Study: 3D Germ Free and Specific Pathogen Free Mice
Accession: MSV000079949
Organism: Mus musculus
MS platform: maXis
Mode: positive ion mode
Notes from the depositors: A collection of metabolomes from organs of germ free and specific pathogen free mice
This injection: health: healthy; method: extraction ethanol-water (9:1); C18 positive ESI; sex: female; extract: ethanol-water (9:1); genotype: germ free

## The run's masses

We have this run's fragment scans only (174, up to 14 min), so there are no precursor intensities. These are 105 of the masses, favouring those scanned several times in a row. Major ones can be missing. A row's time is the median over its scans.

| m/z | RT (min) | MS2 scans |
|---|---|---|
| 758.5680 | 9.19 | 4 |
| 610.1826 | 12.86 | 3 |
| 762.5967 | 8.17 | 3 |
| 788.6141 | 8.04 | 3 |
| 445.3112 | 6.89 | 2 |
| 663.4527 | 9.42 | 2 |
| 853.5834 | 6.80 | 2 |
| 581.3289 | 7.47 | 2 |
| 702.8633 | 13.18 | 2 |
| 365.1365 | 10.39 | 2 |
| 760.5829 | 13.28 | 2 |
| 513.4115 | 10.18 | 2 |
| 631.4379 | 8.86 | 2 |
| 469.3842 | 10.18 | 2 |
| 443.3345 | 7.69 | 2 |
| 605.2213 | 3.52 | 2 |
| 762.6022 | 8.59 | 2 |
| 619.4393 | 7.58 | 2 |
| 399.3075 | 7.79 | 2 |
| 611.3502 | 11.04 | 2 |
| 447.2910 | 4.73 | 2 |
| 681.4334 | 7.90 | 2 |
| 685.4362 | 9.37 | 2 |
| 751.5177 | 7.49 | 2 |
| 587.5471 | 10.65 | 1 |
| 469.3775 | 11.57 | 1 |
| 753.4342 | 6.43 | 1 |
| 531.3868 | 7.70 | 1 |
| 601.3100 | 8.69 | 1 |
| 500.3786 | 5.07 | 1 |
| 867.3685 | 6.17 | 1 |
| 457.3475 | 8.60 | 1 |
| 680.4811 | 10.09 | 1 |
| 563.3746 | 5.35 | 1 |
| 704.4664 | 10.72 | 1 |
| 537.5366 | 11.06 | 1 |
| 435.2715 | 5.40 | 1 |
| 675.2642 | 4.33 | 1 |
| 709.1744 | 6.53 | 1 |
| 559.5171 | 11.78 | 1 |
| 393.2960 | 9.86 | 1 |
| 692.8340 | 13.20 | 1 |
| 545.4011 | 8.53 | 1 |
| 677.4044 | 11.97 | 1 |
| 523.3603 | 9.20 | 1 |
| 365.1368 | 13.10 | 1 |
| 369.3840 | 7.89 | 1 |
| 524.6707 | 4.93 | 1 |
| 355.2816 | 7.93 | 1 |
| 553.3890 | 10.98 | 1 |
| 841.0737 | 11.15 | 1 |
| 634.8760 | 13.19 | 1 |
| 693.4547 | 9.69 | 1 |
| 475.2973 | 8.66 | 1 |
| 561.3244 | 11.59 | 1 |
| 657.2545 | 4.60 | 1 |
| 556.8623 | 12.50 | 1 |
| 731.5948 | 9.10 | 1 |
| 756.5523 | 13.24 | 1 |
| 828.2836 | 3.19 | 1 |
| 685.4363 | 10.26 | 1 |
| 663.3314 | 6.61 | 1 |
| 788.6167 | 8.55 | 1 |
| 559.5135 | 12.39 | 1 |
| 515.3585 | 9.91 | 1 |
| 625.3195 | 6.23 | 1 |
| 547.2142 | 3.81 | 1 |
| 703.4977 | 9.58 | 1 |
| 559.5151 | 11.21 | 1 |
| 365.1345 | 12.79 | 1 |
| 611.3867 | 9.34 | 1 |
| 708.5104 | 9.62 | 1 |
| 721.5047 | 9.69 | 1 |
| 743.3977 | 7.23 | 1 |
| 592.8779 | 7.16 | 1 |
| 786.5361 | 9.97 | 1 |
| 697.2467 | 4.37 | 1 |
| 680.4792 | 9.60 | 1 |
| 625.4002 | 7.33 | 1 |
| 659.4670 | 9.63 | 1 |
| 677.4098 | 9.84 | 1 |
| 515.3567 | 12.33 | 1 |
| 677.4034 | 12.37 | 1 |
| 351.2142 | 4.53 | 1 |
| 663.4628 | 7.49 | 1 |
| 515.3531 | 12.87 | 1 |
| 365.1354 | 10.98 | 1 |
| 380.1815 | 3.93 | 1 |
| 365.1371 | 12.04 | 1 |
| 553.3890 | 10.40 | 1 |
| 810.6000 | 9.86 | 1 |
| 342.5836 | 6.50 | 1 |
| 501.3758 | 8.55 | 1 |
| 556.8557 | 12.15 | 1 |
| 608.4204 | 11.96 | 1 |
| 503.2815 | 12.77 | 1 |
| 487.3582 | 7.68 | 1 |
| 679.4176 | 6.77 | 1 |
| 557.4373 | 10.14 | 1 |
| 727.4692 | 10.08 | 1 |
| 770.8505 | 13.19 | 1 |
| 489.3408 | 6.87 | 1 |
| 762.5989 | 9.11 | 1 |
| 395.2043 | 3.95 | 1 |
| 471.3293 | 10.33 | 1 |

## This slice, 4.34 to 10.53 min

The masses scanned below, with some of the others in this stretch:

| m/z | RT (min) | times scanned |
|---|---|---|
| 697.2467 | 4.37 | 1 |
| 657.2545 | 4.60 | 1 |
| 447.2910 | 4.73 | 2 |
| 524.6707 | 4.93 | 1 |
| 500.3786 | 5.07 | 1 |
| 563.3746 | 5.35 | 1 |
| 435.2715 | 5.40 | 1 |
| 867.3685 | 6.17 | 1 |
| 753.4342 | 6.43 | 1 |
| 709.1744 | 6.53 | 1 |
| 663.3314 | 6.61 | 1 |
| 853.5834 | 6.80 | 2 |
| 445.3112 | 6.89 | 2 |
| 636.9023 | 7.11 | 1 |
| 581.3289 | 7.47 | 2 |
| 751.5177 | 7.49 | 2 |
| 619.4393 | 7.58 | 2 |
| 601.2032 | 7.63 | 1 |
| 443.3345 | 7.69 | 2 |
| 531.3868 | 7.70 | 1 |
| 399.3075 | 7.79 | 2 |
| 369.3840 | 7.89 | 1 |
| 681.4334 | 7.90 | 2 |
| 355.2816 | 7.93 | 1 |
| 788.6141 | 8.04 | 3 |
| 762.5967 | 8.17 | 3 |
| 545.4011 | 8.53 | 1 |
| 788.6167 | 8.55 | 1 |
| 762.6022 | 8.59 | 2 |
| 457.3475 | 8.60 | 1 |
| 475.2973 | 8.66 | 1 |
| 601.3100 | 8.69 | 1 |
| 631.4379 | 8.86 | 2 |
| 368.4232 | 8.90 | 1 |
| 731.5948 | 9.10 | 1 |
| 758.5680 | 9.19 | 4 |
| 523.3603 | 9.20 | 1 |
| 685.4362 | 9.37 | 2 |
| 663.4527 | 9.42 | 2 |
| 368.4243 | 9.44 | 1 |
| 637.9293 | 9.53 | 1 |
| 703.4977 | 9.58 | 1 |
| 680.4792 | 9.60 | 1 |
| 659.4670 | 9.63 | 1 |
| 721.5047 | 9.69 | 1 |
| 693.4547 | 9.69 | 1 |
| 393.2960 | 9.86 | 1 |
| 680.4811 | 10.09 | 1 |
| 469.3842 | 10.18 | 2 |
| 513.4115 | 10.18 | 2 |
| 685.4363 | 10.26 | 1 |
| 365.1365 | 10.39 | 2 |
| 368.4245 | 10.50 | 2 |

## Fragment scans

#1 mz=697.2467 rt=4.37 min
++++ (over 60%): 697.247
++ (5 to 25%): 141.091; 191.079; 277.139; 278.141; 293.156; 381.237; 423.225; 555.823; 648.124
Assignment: Best ion formula, uncertain: C34H42NaO14+. Another ion of the same compound would help confirm this.

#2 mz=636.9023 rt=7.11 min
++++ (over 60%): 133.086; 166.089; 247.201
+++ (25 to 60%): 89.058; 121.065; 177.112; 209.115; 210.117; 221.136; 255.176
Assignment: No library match. Formula: undetermined. Fragments with one fitting formula: 121.065 C8H9O+.

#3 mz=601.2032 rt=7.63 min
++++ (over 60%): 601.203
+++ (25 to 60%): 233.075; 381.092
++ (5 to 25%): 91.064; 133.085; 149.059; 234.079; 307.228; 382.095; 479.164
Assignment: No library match. Formula: undetermined.

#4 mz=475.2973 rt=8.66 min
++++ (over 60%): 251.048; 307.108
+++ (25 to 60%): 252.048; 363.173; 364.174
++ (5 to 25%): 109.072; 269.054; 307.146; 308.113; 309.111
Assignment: The ion is C28H44O4P+. A better scan would help confirm this.
Assigned peaks: 307.108 = C16H20O4P+ | 307.146 = C17H24O3P+ | 363.173 = C20H28O4P+
Candidates for C28H43O4P [M+H]+, with the chance of each: bis(4-tert-butylphenyl) 2-ethylhexyl phosphate, CCCCC(CC)COP(=O)(Oc1ccc(C(C)(C)C)cc1)Oc1ccc(C(C)(C)C)cc1, p=0.24 | CC(C)(C)CC(C)(C)c1ccc(OP(=O)(O)Oc2ccc(C(C)(C)CC(C)(C)C)cc2)cc1, p=0.19 | bis(4-octylphenyl) hydrogen phosphate, CCCCCCCCc1ccc(OP(=O)(O)Oc2ccc(CCCCCCCC)cc2)cc1, p=0.04 | 2-hexyldecyl diphenyl phosphate, CCCCCCCCC(CCCCCC)COP(=O)(Oc1ccccc1)Oc1ccccc1, p=0.03 | bis(2,4-ditert-butylphenyl) hydrogen phosphate, CC(C)(C)c1ccc(OP(=O)(O)Oc2ccc(C(C)(C)C)cc2C(C)(C)C)c(C(C)(C)C)c1, p=0.03 | other, p=0.47

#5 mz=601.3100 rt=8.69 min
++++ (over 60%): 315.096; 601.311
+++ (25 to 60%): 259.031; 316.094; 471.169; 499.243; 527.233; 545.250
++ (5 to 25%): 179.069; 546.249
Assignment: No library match. Formula: undetermined. Mass differences fit C4H8 to 545.250.

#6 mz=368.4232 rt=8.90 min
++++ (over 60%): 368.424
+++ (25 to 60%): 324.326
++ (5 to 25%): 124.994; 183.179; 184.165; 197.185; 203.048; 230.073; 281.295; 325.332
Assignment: Best ion formula, uncertain: C25H54N+. A better scan would help confirm this.

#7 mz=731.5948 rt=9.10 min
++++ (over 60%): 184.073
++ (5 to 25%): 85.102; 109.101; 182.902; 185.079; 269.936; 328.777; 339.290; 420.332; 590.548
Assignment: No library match. Formula: undetermined. Fragments with one fitting formula: 109.101 C8H13+.

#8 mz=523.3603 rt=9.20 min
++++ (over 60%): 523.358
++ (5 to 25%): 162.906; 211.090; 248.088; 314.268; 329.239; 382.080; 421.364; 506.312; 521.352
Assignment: Best ion formula, uncertain: C28H52NaO7+.

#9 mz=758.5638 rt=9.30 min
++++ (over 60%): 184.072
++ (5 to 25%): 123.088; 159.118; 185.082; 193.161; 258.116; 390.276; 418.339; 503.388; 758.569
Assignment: C42H81NO8P+; most likely C42H80NO8P as [M+H]+. No structure assigned. A better scan would help confirm this.
Assigned peaks: 184.072 = C5H15NO4P+ | 185.082 = C9H13O4+ | 390.276 = C20H41NO4P+ | 503.388 = C28H56O5P+ | 758.569 = C42H81NO8P+ precursor

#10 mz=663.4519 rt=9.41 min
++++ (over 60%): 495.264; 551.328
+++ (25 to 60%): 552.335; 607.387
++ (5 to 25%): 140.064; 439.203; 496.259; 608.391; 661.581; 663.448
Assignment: [M+H]+ of C42H63O4P; probably Tris(2,4-di-tert-butylphenyl)phosphate, CC(C)(C)c1ccc(OP(=O)(Oc2ccc(C(C)(C)C)cc2C(C)(C)C)Oc2ccc(C(C)(C)C)cc2C(C)(C)C)c(C(C)(C)C)c1 or a near isomer.

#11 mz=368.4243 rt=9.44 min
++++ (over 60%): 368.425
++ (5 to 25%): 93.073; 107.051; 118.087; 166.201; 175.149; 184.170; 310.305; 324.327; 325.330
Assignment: Best ion formula, uncertain: C25H54N+. A better scan would help confirm this.

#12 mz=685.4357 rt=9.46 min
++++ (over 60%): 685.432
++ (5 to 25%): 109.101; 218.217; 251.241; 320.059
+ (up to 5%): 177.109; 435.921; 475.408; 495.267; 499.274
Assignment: Appears at about the same time as scan 10, and together they fit one molecule, C42H63O4P, as [M+H]+ there and [M+Na]+ here. So this ion is probably C42H63NaO4P+.

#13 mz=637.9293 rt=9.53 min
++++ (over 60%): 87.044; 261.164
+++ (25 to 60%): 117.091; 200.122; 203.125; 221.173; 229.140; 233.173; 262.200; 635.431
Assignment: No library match. Formula: undetermined. Fragments with one fitting formula: 87.044 C4H7O2+.

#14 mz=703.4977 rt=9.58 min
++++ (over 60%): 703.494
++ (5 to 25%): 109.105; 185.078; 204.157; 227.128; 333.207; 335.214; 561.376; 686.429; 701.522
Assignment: Best ion formula, uncertain: C36H72NaO11+. Another ion of the same compound would help confirm this.

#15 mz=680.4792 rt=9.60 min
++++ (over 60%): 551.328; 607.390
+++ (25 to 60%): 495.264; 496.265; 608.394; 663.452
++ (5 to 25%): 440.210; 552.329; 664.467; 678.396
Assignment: Best ion formula, uncertain: C42H67NO4P+. Likely class: Organic phosphoric acids and derivatives.
Assigned peaks: 440.210 = C26H33O4P+• | 495.264 = C30H40O4P+ | 551.328 = C34H48O4P+ | 607.390 = C38H56O4P+ | 663.452 = C42H64O4P+
Candidates for C42H63O4P [M+NH4]+, with the chance of each: Tris(2,4-di-tert-butylphenyl)phosphate, CC(C)(C)c1ccc(OP(=O)(Oc2ccc(C(C)(C)C)cc2C(C)(C)C)Oc2ccc(C(C)(C)C)cc2C(C)(C)C)c(C(C)(C)C)c1, p=0.43 | other, p=0.57

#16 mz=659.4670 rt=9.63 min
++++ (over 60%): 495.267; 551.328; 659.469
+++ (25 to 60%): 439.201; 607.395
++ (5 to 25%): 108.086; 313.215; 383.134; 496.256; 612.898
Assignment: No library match. Formula: undetermined.

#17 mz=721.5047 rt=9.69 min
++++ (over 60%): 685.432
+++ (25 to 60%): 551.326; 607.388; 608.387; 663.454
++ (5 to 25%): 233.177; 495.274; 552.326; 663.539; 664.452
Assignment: Best ion formula, uncertain: C44H70N2O4P+. Another ion of the same compound would help confirm this.
Assigned peaks: 495.274 = C29H40N2O3P+ | 551.326 = C34H48O4P+ | 552.326 = C33H47NO4P+ | 607.388 = C38H56O4P+ | 608.387 = C37H55NO4P+ | 663.454 = C42H64O4P+

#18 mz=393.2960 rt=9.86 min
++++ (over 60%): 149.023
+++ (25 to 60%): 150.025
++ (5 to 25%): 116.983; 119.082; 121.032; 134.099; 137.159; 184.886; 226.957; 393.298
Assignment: The ion is C22H42NaO4+. A better scan would help confirm this.

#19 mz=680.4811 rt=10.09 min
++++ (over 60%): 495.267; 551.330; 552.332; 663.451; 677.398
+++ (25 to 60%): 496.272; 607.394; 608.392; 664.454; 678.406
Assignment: [M+NH4]+ of C42H63O4P, probably Tris(2,4-di-tert-butylphenyl)phosphate, CC(C)(C)c1ccc(OP(=O)(Oc2ccc(C(C)(C)C)cc2C(C)(C)C)Oc2ccc(C(C)(C)C)cc2C(C)(C)C)c(C(C)(C)C)c1.

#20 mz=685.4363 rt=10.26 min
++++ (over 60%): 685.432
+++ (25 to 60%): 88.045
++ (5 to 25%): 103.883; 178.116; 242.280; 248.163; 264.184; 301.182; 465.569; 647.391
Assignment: Best ion formula, uncertain: C42H63NaO4P+. Another ion of the same compound would help confirm this. Much of the strong signal is not assigned to this ion.

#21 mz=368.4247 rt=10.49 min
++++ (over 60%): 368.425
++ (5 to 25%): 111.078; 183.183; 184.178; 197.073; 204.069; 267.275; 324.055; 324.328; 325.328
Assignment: Best ion formula, uncertain: C25H54N+.

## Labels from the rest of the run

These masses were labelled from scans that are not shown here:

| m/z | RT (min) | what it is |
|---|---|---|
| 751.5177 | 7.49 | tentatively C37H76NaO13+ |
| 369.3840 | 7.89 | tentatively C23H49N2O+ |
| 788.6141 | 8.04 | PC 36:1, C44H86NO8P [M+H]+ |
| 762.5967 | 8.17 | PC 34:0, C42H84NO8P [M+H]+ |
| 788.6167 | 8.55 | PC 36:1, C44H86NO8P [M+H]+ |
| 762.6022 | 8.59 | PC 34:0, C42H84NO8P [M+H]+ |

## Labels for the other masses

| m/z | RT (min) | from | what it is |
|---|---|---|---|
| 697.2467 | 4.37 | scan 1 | tentatively C34H42NaO14+ |
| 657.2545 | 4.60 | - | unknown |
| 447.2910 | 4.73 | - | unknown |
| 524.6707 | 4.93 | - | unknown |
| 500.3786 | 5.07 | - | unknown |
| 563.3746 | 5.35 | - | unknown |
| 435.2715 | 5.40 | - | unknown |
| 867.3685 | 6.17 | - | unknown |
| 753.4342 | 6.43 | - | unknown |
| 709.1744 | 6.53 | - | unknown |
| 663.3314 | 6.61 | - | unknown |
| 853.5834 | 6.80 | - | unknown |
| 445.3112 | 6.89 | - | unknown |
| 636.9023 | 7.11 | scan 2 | unknown |
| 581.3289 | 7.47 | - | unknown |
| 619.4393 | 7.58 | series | probably an ethoxylated polymer, one of a series 44.026 Da apart in neutral mass |
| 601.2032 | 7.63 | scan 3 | unknown |
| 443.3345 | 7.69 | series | probably an ethoxylated polymer, one of a series 44.026 Da apart in neutral mass |
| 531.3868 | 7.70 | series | probably an ethoxylated polymer, one of a series 44.026 Da apart in neutral mass |
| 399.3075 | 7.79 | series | probably an ethoxylated polymer, one of a series 44.026 Da apart in neutral mass |
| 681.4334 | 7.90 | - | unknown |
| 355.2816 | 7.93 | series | probably an ethoxylated polymer, one of a series 44.026 Da apart in neutral mass |
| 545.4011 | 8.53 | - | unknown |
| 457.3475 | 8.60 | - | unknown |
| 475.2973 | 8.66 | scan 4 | probably C28H44O4P+ |
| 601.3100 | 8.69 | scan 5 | unknown |
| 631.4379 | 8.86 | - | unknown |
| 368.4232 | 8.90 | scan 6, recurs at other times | tentatively C25H54N+ (perhaps background, or a peak's tail) |
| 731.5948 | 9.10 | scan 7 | unknown |
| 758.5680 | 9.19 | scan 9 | probably C42H80NO8P [M+H]+ |
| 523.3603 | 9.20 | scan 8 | tentatively C28H52NaO7+ |
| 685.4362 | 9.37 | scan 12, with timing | probably [M+Na]+ of the molecule that gives 663.4527 (likely Tris(2,4-di-tert-butylphenyl)phosphate or an isomer), usually a lab contaminant |
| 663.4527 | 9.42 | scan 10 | likely Tris(2,4-di-tert-butylphenyl)phosphate or an isomer, C42H63O4P [M+H]+, usually a lab contaminant |
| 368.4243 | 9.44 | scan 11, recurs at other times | tentatively C25H54N+ (perhaps background, or a peak's tail) |
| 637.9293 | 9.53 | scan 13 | unknown |
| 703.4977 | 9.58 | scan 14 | tentatively C36H72NaO11+ |
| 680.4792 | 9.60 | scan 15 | tentatively C42H67NO4P+ |
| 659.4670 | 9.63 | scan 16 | unknown |
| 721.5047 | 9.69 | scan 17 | tentatively C44H70N2O4P+ |
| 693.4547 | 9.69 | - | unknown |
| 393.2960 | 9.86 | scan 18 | probably C22H42NaO4+ |
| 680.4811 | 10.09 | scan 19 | likely Tris(2,4-di-tert-butylphenyl)phosphate, C42H63O4P [M+NH4]+, usually a lab contaminant |
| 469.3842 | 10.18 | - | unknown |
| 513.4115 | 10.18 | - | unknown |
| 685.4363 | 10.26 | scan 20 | tentatively C42H63NaO4P+ (the spectrum may be mixed) |
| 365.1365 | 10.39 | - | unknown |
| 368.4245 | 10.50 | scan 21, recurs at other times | tentatively C25H54N+ (perhaps background, or a peak's tail) |

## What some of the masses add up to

- At 9.42 min, 2 masses probably come from one molecule, likely Tris(2,4-di-tert-butylphenyl)phosphate or an isomer (C42H63O4P), usually a lab contaminant: 663.4527 [M+H]+ and 685.4362 [M+Na]+.